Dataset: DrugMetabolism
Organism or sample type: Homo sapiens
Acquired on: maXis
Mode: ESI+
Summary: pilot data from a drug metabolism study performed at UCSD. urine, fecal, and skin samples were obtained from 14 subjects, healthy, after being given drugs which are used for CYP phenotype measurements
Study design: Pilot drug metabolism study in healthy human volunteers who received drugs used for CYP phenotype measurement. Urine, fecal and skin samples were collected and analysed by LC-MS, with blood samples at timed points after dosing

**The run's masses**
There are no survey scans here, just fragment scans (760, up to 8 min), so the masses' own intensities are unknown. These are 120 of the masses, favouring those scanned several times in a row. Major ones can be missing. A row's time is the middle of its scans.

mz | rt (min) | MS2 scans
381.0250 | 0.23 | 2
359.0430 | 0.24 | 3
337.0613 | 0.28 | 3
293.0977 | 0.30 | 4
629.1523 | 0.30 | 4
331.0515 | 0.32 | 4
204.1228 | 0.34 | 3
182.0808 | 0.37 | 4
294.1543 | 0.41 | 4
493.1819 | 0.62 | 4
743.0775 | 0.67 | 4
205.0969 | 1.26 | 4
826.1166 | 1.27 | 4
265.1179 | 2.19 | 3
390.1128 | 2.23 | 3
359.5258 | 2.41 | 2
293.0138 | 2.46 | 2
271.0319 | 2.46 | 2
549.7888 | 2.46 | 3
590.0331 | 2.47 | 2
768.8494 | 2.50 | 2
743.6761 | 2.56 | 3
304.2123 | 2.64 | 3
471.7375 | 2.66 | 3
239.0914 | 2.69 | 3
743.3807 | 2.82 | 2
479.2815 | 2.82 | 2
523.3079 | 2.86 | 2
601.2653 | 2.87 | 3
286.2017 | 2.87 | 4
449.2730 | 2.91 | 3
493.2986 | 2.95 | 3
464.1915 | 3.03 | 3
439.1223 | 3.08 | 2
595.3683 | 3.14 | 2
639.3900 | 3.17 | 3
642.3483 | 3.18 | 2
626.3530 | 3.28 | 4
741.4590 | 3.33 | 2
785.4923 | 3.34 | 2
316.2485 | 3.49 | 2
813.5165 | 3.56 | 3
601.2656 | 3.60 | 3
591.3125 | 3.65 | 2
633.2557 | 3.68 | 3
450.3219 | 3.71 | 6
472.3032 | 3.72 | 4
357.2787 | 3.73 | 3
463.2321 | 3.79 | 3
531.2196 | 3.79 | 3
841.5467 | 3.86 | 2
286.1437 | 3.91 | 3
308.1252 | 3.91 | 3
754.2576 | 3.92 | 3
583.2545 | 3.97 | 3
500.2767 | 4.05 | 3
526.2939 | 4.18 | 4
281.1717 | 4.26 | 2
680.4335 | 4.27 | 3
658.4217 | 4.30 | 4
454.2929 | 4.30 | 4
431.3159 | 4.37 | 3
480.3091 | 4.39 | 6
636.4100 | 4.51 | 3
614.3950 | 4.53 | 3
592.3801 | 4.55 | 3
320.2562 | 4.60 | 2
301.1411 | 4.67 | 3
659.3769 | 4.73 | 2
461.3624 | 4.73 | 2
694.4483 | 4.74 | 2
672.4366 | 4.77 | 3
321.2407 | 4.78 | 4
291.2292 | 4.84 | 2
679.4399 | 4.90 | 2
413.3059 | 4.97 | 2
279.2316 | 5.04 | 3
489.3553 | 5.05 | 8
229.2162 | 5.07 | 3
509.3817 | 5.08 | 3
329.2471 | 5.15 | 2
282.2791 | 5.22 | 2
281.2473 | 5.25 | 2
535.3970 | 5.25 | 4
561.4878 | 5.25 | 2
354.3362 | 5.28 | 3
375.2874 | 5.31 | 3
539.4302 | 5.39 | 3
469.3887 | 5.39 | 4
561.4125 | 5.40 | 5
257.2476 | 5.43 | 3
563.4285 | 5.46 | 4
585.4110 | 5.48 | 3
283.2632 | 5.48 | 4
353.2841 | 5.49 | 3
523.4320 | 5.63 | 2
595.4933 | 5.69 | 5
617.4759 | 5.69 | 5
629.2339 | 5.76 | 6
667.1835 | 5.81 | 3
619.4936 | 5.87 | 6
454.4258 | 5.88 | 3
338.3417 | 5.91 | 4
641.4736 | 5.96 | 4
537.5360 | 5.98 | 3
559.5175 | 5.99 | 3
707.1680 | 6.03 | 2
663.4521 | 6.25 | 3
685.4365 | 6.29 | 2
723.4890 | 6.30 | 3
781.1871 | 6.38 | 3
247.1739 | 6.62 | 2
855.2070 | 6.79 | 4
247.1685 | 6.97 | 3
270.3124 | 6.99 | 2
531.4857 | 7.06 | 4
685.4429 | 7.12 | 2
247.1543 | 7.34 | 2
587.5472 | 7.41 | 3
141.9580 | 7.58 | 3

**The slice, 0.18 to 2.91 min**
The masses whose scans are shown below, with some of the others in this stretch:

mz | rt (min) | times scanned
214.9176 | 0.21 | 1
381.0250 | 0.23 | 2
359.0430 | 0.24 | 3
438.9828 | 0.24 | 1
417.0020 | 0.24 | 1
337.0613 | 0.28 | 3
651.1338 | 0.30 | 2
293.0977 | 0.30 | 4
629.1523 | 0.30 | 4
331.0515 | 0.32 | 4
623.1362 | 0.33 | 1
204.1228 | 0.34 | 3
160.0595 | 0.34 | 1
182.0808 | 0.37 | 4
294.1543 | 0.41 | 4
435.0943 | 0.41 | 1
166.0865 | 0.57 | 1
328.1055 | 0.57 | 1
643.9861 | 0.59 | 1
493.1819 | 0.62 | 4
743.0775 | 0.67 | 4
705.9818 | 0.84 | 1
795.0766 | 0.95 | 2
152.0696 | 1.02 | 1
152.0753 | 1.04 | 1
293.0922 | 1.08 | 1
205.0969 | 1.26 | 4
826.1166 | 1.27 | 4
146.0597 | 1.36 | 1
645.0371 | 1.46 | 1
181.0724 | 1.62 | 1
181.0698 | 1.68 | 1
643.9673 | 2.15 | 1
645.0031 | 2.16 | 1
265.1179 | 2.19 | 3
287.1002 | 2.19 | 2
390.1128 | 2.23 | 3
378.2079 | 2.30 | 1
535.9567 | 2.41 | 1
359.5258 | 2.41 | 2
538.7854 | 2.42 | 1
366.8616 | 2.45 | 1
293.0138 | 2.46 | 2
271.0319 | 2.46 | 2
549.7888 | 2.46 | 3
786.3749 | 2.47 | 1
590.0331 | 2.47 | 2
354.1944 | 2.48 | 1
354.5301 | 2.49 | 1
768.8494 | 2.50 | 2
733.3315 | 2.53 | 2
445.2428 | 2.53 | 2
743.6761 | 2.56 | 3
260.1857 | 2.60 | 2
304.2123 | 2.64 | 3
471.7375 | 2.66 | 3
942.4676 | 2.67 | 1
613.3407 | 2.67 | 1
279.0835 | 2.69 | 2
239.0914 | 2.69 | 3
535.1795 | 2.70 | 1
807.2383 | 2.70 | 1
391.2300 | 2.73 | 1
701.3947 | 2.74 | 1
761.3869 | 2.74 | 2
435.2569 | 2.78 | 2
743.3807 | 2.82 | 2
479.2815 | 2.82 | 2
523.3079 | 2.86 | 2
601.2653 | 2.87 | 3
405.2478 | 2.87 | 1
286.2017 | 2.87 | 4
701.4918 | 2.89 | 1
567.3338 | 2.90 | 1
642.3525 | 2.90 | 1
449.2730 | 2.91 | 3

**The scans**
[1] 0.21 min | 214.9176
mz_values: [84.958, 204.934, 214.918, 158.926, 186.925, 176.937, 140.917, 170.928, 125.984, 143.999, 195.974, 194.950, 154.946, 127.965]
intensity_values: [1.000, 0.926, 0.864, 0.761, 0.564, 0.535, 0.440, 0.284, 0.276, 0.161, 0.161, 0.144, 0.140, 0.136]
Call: Reads as inorganic or metal-containing ion. Confidence 0.80.

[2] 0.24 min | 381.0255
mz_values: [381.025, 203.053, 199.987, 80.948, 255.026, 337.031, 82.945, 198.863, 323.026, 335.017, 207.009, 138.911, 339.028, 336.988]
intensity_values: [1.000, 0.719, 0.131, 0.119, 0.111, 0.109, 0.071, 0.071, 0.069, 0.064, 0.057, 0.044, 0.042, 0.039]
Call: Formula candidates: C13H15Cl2N2O7+ 0.24. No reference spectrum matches.

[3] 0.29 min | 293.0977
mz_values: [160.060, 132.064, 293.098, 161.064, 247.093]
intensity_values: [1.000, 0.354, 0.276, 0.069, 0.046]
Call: [M+H]+ of EDTA (C10H16N2O8); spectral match. O=C(O)CN(CCN(CC(=O)O)CC(=O)O)CC(=O)O.
Peaks:
  132.064 = C5H10NO3+
  160.060 = C6H10NO4+ from *CCN(CC(=O)O)CC(=O)O
  247.093 = C9H15N2O6+ loss of CH2O2
  293.098 = precursor

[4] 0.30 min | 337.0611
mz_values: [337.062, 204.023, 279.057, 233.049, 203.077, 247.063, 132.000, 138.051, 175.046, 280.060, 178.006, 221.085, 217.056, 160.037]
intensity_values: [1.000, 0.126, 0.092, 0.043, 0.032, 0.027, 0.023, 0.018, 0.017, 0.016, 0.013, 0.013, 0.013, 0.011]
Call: Comes out with scan 3, and together they fit one molecule, C10H16N2O8, as [M+H]+ there and [M+2Na-H]+ here. Going by this scan only: Best ion formula, uncertain: C10H9N8O6+. This scan alone may not settle the call. Confidence 0.80.
Peaks:
  204.023 = C5H6N3O6+
  279.057 = C8H7N8O4+ loss of C2H2O2
  337.062 = precursor

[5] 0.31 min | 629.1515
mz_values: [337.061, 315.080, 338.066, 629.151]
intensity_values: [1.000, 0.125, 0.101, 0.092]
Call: Formula candidates: C30H29O15+ 0.28. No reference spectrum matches.

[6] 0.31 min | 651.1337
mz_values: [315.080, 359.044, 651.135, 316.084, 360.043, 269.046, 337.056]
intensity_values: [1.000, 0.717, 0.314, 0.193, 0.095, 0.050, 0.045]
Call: Formula candidates: C30H28NaO15+ 0.08. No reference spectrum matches.

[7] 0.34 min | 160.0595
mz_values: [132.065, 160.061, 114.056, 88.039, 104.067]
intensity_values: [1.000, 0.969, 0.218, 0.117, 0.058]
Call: Best ion formula, uncertain: C6H10NO4+. This scan alone may not settle the call. Confidence 0.85.
Peaks:
  88.039 = C3H6NO2+ loss of C3H4O2
  114.056 = C5H8NO2+ loss of CH2O2
  132.065 = C5H10NO3+ loss of CO
  160.061 = precursor
Candidates, with the chance of each:
  2-(2-oxomorpholin-4-yl)acetic acid, O=C(O)CN1CCOC(=O)C1 as [M+H]+: 0.08
  N-(2-hydroxyethyl)iminodiacetic acid, O=C(O)CN(CCO)CC(=O)O as [M+H-H2O]+: 0.05
  something else: 0.87

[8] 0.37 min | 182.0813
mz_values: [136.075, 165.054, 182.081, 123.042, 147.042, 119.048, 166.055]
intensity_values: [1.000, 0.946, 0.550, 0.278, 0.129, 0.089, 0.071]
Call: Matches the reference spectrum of Tyrosine. Formula C9H11NO3, ion [M+H]+, structure NC(Cc1ccc(O)cc1)C(=O)O.
Peaks:
  119.048 = C8H7O+ loss of CH5NO2
  123.042 = C7H7O2+ loss of C2H5NO
  136.075 = C8H10NO+ loss of CH2O2
  147.042 = C9H7O2+ loss of H2O + NH3
  165.054 = C9H9O3+ loss of NH3
  182.081 = precursor

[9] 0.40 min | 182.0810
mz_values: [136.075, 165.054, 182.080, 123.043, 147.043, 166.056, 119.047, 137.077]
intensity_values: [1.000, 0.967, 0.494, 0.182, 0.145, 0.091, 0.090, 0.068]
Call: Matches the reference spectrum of Tyrosine. Formula C9H11NO3, ion [M+H]+, structure NC(Cc1ccc(O)cc1)C(=O)O.
Peaks:
  123.043 = C7H7O2+ loss of C2H5NO
  136.075 = C8H10NO+ loss of CH2O2
  147.043 = C9H7O2+ loss of H2O + NH3
  165.054 = C9H9O3+ loss of NH3
  182.080 = precursor

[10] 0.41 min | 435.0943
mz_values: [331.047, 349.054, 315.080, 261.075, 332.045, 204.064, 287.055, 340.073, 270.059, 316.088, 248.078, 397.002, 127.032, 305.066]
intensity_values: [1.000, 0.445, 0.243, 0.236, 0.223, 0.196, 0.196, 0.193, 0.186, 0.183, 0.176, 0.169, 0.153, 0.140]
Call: Best ion formula, uncertain: C20H19O11+. This scan alone may not settle the call. Confidence 0.74.
Peaks:
  261.075 = C14H13O5+
  287.055 = C15H11O6+
  305.066 = C15H13O7+
  331.047 = C16H11O8+
  349.054 = C16H13O9+ loss of C4H6O2

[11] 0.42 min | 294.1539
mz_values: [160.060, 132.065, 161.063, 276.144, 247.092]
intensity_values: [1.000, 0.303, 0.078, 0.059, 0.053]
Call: Likely formula C12H23NO7 ([M+H]+, ion C12H24NO7+). Confidence 0.77.
Peaks:
  132.065 = C5H10NO3+
  160.060 = C6H10NO4+
  276.144 = C12H22NO6+ loss of H2O

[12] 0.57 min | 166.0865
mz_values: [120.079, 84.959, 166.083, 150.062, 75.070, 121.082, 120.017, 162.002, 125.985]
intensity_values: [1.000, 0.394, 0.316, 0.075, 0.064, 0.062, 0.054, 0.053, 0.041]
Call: [M+H]+ of C9H11NO2, probably Phenylalanine, NC(Cc1ccccc1)C(=O)O. This scan alone may not settle the call. Confidence 0.89.
Peaks:
  120.079 = C8H10N+ phenylalanine immonium
Candidates for C9H11NO2 [M+H]+, with the chance of each:
  Phenylalanine, NC(Cc1ccccc1)C(=O)O: 0.89
  something else: 0.11

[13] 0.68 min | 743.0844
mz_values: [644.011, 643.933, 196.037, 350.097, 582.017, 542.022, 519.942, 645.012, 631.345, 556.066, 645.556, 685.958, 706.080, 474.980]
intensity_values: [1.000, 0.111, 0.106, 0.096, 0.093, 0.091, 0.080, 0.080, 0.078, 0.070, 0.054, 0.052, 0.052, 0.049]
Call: Formula candidates: C36H23O18+ 0.27. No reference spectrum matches.

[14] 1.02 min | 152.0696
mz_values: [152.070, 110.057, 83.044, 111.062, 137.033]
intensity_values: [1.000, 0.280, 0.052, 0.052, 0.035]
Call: Best ion formula, uncertain: C8H10NO2+. This scan alone may not settle the call.

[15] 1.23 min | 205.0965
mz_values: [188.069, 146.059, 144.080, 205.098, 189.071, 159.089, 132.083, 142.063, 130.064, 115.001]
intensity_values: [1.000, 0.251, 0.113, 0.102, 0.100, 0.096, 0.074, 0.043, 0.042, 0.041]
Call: Neutral formula C11H12N2O2 ([M+H]+); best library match Tryptophan, SMILES NC(Cc1c[nH]c2ccccc12)C(=O)O. Ambiguous: O=C(O)CNCc1c[nH]c2ccccc12 fits too.
Peaks:
  144.080 = C10H10N+ loss of CH3NO2
  146.059 = C9H8NO+ loss of C2H5NO
  188.069 = C11H10NO2+ loss of NH3
  205.098 = precursor

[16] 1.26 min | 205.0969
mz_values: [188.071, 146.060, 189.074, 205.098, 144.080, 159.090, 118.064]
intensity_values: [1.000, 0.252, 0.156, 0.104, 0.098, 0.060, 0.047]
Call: Composition C11H13N2O2+; not identified further. Confidence 1.00.
Peaks:
  118.064 = C8H8N+ loss of C3H5NO2
  144.080 = C10H10N+ loss of CH3NO2
  146.060 = C9H8NO+ loss of C2H5NO
  159.090 = C10H11N2+ loss of CH2O2
  188.071 = C11H10NO2+ loss of NH3
  205.098 = precursor

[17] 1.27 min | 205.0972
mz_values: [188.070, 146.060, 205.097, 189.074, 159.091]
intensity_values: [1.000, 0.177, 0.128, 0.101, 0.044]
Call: [M+H]+, C11H12N2O2, NC(Cc1c[nH]c2ccccc12)C(=O)O, Tryptophan [level 2] The isomer O=C(O)CNCc1c[nH]c2ccccc12 fits about as well.
Peaks:
  146.060 = C9H8NO+ loss of C2H5NO
  159.091 = C10H11N2+ loss of CH2O2
  188.070 = C11H10NO2+ loss of NH3
  205.097 = precursor

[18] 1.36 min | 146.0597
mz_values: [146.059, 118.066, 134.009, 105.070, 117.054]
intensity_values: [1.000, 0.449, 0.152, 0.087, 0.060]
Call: Composition C9H8NO+; not identified further. May be an in-source fragment. Confidence 0.97.
Peaks:
  118.066 = C8H8N+ loss of CO
  146.059 = precursor

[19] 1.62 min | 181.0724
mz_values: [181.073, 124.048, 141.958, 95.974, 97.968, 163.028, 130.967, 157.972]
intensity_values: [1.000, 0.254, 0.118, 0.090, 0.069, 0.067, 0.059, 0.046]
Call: Composition C7H9N4O2+; not identified further. This scan alone may not settle the call.

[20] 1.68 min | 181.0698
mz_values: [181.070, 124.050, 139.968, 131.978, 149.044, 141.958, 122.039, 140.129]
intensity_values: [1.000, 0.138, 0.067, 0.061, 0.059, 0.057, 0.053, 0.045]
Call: Composition C7H9N4O2+; not identified further. This scan alone may not settle the call.

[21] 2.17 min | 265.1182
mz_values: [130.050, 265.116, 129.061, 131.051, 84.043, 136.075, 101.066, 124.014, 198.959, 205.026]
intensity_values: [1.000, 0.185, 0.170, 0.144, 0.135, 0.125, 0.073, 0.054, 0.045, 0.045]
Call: Phenylacetylglutamine, NC(=O)CCC(NC(=O)Cc1ccccc1)C(=O)O; C13H16N2O4, [M+H]+. No standard was run. Confidence 0.92. Class: Carboxylic acids and derivatives.
Peaks:
  84.043 = C4H6NO+
  130.050 = C5H8NO3+ from *C(CCC(N)=O)C(=O)O
  136.075 = C8H10NO+ from *NC(=O)Cc1ccccc1
  265.116 = precursor
Candidates for C13H16N2O4 [M+H]+, with the chance of each:
  Phenylacetylglutamine, NC(=O)CCC(NC(=O)Cc1ccccc1)C(=O)O: 0.92
  something else: 0.08

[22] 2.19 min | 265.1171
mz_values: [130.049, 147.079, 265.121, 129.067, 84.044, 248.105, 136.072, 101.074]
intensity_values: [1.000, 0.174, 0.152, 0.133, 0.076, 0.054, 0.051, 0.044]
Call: Level 2: Phenylacetylglutamine | C13H16N2O4 | [M+H]+ | N=C(O)CCC(N=C(O)Cc1ccccc1)C(=O)O.
Peaks:
  84.044 = C4H6NO+
  130.049 = C5H8NO3+ from *C(CCC(=N)O)C(=O)O
  147.079 = C10H11O+

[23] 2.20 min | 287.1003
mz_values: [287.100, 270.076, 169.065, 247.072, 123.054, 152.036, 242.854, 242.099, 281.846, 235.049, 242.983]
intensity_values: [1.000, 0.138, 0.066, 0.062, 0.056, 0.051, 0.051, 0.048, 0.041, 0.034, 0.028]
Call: Elutes with scan 21, and the two masses fit one molecule, C13H16N2O4, as [M+H]+ there and [M+Na]+ here. So this ion is probably C13H16N2NaO4+.

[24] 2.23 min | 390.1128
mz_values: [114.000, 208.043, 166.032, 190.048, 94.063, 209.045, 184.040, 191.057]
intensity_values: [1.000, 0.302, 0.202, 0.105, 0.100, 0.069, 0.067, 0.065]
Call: [M+H]+ of C18H19N3O5S; probably cefprozil, CC=CC1=C(C(=O)O)N2C(=O)C(NC(=O)C(N)c3ccc(O)cc3)C2SC1 or a near isomer. Confidence 0.84. Class: Lactams.
Peaks:
  114.000 = C4H4NOS+
  166.032 = C8H8NOS+
  190.048 = C10H8NO3+
  208.043 = C10H10NO2S+

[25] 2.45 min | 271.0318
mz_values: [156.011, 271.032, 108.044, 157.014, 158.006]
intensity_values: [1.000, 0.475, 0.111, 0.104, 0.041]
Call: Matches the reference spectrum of sulfamethizole. Formula C9H10N4O2S2, ion [M+H]+, structure c1cc(S(=O)(=O)Nc2nnc(C)s2)ccc1N.
Peaks:
  108.044 = C6H6NO+
  156.011 = C6H6NO2S+ from *S(=O)(=O)c1ccc(N)cc1
  271.032 = precursor

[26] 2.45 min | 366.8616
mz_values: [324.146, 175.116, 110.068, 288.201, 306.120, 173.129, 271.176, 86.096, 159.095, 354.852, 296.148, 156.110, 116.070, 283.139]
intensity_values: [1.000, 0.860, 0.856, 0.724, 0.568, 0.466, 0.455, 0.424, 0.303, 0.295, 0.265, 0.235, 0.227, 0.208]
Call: Low-mass fragments fit 116.070 C5H10NO2+, 86.096 C5H12N+. Possible markers: 86.096 (leucine or isoleucine immonium). No formula scored well. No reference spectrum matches.

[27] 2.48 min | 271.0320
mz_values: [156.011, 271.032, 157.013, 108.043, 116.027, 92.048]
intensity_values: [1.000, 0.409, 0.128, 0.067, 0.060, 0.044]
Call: Level 2: sulfamethizole | C9H10N4O2S2 | [M+H]+ | Cc1nnc(NS(=O)(=O)c2ccc(N)cc2)s1.
Peaks:
  92.048 = C6H6N+ from *c1ccc(N)cc1
  108.043 = C6H6NO+
  116.027 = C3H6N3S+
  156.011 = C6H6NO2S+ from *S(=O)(=O)c1ccc(N)cc1
  271.032 = precursor

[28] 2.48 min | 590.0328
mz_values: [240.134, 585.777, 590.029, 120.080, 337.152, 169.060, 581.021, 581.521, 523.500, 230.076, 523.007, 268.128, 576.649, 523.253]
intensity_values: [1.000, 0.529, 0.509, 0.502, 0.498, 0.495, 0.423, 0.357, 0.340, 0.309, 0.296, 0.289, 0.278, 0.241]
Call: No formula scored well. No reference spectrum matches.

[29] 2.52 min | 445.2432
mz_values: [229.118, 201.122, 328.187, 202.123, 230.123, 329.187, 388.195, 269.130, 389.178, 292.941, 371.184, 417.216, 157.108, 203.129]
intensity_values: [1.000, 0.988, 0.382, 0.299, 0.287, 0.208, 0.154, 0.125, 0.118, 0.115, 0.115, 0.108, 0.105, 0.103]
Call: Mass differences fit C4H8 to 389.178. No formula scored well. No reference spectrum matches.

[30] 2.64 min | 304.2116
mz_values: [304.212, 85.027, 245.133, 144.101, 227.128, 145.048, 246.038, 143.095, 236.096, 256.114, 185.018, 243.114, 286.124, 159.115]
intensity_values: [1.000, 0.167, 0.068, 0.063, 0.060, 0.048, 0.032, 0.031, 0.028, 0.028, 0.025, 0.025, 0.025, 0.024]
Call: [M+H]+ of CAR 8:0;O, C15H29NO5 (rule-based lipid annotation). Only the carbons, unsaturation and extra oxygens of the chain are known.
Peaks:
  85.027 = C4H5O2+
  144.101 = C7H14NO2+
  145.048 = C6H9O4+
  159.115 = C12H15+
  227.128 = C12H19O4+
  304.212 = precursor

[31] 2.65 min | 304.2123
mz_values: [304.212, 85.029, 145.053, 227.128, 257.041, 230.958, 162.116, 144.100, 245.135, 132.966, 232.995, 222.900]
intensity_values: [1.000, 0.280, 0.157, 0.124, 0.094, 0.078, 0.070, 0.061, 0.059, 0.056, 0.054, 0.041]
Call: CAR 8:0;O, C15H29NO5, [M+H]+; acylcarnitine by its class-specific fragments.
Peaks:
  85.029 = C4H5O2+
  144.100 = C7H14NO2+
  227.128 = C12H19O4+
  304.212 = precursor

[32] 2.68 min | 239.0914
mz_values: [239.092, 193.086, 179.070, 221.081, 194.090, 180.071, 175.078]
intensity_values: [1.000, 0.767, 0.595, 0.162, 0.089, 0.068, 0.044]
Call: Composition C12H15O5+; not identified further. Confidence 1.00.
Peaks:
  179.070 = C10H11O3+ loss of C2H4O2
  193.086 = C11H13O3+ loss of CH2O2
  221.081 = C12H13O4+ loss of H2O
  239.092 = precursor

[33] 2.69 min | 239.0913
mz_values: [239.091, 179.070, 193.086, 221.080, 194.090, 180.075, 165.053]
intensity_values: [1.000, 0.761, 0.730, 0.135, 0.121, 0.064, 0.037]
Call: Composition C12H15O5+; not identified further. Confidence 1.00.
Peaks:
  165.053 = C9H9O3+ loss of C3H6O2
  179.070 = C10H11O3+ loss of C2H4O2
  193.086 = C11H13O3+ loss of CH2O2
  221.080 = C12H13O4+ loss of H2O
  239.091 = precursor

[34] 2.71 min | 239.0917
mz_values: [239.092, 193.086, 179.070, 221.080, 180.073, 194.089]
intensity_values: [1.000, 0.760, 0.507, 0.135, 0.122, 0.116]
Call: Likely formula C12H14O5 ([M+H]+, ion C12H15O5+). Confidence 0.97.
Peaks:
  179.070 = C10H11O3+ loss of C2H4O2
  193.086 = C11H13O3+ loss of CH2O2
  221.080 = C12H13O4+ loss of H2O
  239.092 = precursor
Candidates for C12H14O5 [M+H]+, with the chance of each:
  3-carboxy-4-methyl-5-propylene-2-furanpropanoic acid, CC=Cc1oc(CCC(=O)O)c(C(=O)O)c1C: 0.35
  3,4-dimethyl-5-carboxyethyl-2-furanacrylic acid, Cc1c(C=CC(=O)O)oc(CCC(=O)O)c1C: 0.14
  CC1=CC(=O)C(CC(=O)O)(CC(=O)O)C(C)=C1: 0.04
  CC1=CC=C(C)C(CC(=O)O)(CC(=O)O)C1=O: 0.03
  something else: 0.44

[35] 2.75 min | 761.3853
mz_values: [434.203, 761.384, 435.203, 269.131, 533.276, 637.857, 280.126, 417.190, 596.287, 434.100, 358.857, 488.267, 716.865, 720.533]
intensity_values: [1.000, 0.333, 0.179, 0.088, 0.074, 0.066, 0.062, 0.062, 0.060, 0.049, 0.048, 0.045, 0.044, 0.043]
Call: Best ion formula, uncertain: C38H54N6NaO9+. Confidence 0.51.
Peaks:
  434.100 = C22H16N3O7+
  761.384 = precursor

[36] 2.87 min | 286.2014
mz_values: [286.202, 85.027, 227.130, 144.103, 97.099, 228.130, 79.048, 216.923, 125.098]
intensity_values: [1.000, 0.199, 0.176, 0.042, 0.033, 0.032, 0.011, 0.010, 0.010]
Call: [M+H]+ of CAR 8:1, C15H27NO4 (rule-based lipid annotation).
Peaks:
  85.027 = C4H5O2+
  97.099 = C7H13+
  144.103 = C7H14NO2+
  286.202 = precursor

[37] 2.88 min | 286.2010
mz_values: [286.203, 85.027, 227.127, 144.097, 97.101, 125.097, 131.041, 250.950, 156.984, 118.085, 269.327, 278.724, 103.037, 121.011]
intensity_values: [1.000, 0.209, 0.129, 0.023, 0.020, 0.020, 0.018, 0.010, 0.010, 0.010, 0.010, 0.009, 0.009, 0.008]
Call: Composition C15H28NO4+; not identified further. Confidence 1.00.
Peaks:
  85.027 = C4H5O2+
  97.101 = C7H13+
  118.085 = C5H12NO2+
  125.097 = C8H13O+
  227.127 = C12H19O4+ loss of C3H9N
  286.203 = precursor

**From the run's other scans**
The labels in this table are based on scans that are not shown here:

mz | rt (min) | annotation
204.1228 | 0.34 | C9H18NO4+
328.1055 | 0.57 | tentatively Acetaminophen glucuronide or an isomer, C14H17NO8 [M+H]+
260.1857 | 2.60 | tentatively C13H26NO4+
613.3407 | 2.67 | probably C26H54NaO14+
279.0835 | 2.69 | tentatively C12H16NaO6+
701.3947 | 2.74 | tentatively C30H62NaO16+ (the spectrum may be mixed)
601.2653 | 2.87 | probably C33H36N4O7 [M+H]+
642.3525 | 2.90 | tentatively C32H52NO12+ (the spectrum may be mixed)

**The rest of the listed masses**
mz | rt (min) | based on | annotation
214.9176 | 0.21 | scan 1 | probably an inorganic or metal-containing ion
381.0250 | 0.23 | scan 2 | unknown
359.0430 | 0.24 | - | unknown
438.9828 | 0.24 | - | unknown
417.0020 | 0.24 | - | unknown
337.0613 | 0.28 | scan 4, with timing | tentatively C10H9N8O6+, though it may just be [M+2Na-H]+ of the molecule that gives 293.0977 (putatively EDTA), usually a lab contaminant
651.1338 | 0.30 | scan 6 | unknown
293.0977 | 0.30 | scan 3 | putatively EDTA, C10H16N2O8 [M+H]+, usually a lab contaminant
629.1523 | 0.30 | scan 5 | unknown
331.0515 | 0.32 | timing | probably [M+K]+ of the molecule that gives 293.0977 (putatively EDTA), usually a lab contaminant
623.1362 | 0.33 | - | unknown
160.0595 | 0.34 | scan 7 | tentatively C6H10NO4+
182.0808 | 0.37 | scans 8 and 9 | putatively Tyrosine, C9H11NO3 [M+H]+
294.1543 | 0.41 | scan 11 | probably C12H23NO7 [M+H]+
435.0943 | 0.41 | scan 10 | tentatively C20H19O11+
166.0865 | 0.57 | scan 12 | likely Phenylalanine, C9H11NO2 [M+H]+
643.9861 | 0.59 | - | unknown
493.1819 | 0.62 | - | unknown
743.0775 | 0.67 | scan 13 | unknown
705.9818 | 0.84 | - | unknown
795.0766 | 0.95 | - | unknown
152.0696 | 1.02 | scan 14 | tentatively C8H10NO2+
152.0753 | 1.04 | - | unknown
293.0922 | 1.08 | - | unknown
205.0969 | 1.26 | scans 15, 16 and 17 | putatively Tryptophan or an isomer, C11H12N2O2 [M+H]+
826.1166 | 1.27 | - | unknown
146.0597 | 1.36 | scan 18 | C9H8NO+
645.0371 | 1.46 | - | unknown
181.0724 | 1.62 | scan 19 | probably C7H9N4O2+
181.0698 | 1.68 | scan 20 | probably C7H9N4O2+
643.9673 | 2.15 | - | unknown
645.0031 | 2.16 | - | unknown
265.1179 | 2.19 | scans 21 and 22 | Phenylacetylglutamine, C13H16N2O4 [M+H]+
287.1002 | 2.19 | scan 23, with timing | probably [M+Na]+ of the molecule that gives 265.1179 (Phenylacetylglutamine)
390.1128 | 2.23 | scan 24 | likely cefprozil or an isomer, C18H19N3O5S [M+H]+
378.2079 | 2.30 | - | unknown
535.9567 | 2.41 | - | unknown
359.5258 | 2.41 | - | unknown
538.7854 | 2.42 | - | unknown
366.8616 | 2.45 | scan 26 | unknown
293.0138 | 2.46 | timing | probably [M+Na]+ of the molecule that gives 271.0319 (putatively sulfamethizole), often an added standard
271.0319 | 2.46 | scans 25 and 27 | putatively sulfamethizole, C9H10N4O2S2 [M+H]+, often an added standard
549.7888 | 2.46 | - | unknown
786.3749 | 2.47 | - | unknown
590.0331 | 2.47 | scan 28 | unknown
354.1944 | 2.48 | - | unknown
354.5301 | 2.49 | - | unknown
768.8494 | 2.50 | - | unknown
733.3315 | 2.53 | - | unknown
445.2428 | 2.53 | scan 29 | unknown
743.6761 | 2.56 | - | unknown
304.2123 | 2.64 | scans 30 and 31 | CAR 8:0;O, C15H29NO5 [M+H]+
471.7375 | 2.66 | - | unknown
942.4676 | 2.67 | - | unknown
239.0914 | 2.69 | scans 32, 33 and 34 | probably C12H14O5 [M+H]+
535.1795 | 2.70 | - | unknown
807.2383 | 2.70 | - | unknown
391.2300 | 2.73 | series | probably an ethoxylated polymer, in a series with steps of C2H4O
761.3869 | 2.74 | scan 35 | tentatively C38H54N6NaO9+
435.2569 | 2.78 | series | probably an ethoxylated polymer, in a series with steps of C2H4O
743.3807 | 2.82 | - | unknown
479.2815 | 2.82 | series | probably an ethoxylated polymer, in a series with steps of C2H4O
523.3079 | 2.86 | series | probably an ethoxylated polymer, in a series with steps of C2H4O
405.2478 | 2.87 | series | probably an ethoxylated polymer, in a series with steps of C2H4O
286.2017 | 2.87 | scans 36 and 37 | CAR 8:1, C15H27NO4 [M+H]+
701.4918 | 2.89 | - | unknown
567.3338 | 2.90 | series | probably an ethoxylated polymer, in a series with steps of C2H4O
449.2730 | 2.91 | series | probably an ethoxylated polymer, in a series with steps of C2H4O

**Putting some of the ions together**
- At 0.30 min, 2 masses probably come from one molecule, putatively EDTA (C10H16N2O8), usually a lab contaminant: 293.0977 [M+H]+ and 331.0515 [M+K]+.
- At 2.19 min, 2 masses probably come from one molecule, Phenylacetylglutamine (C13H16N2O4): 265.1179 [M+H]+ and 287.1002 [M+Na]+.
- At 2.46 min, 2 masses probably come from one molecule, putatively sulfamethizole (C9H10N4O2S2), often an added standard: 271.0319 [M+H]+ and 293.0138 [M+Na]+.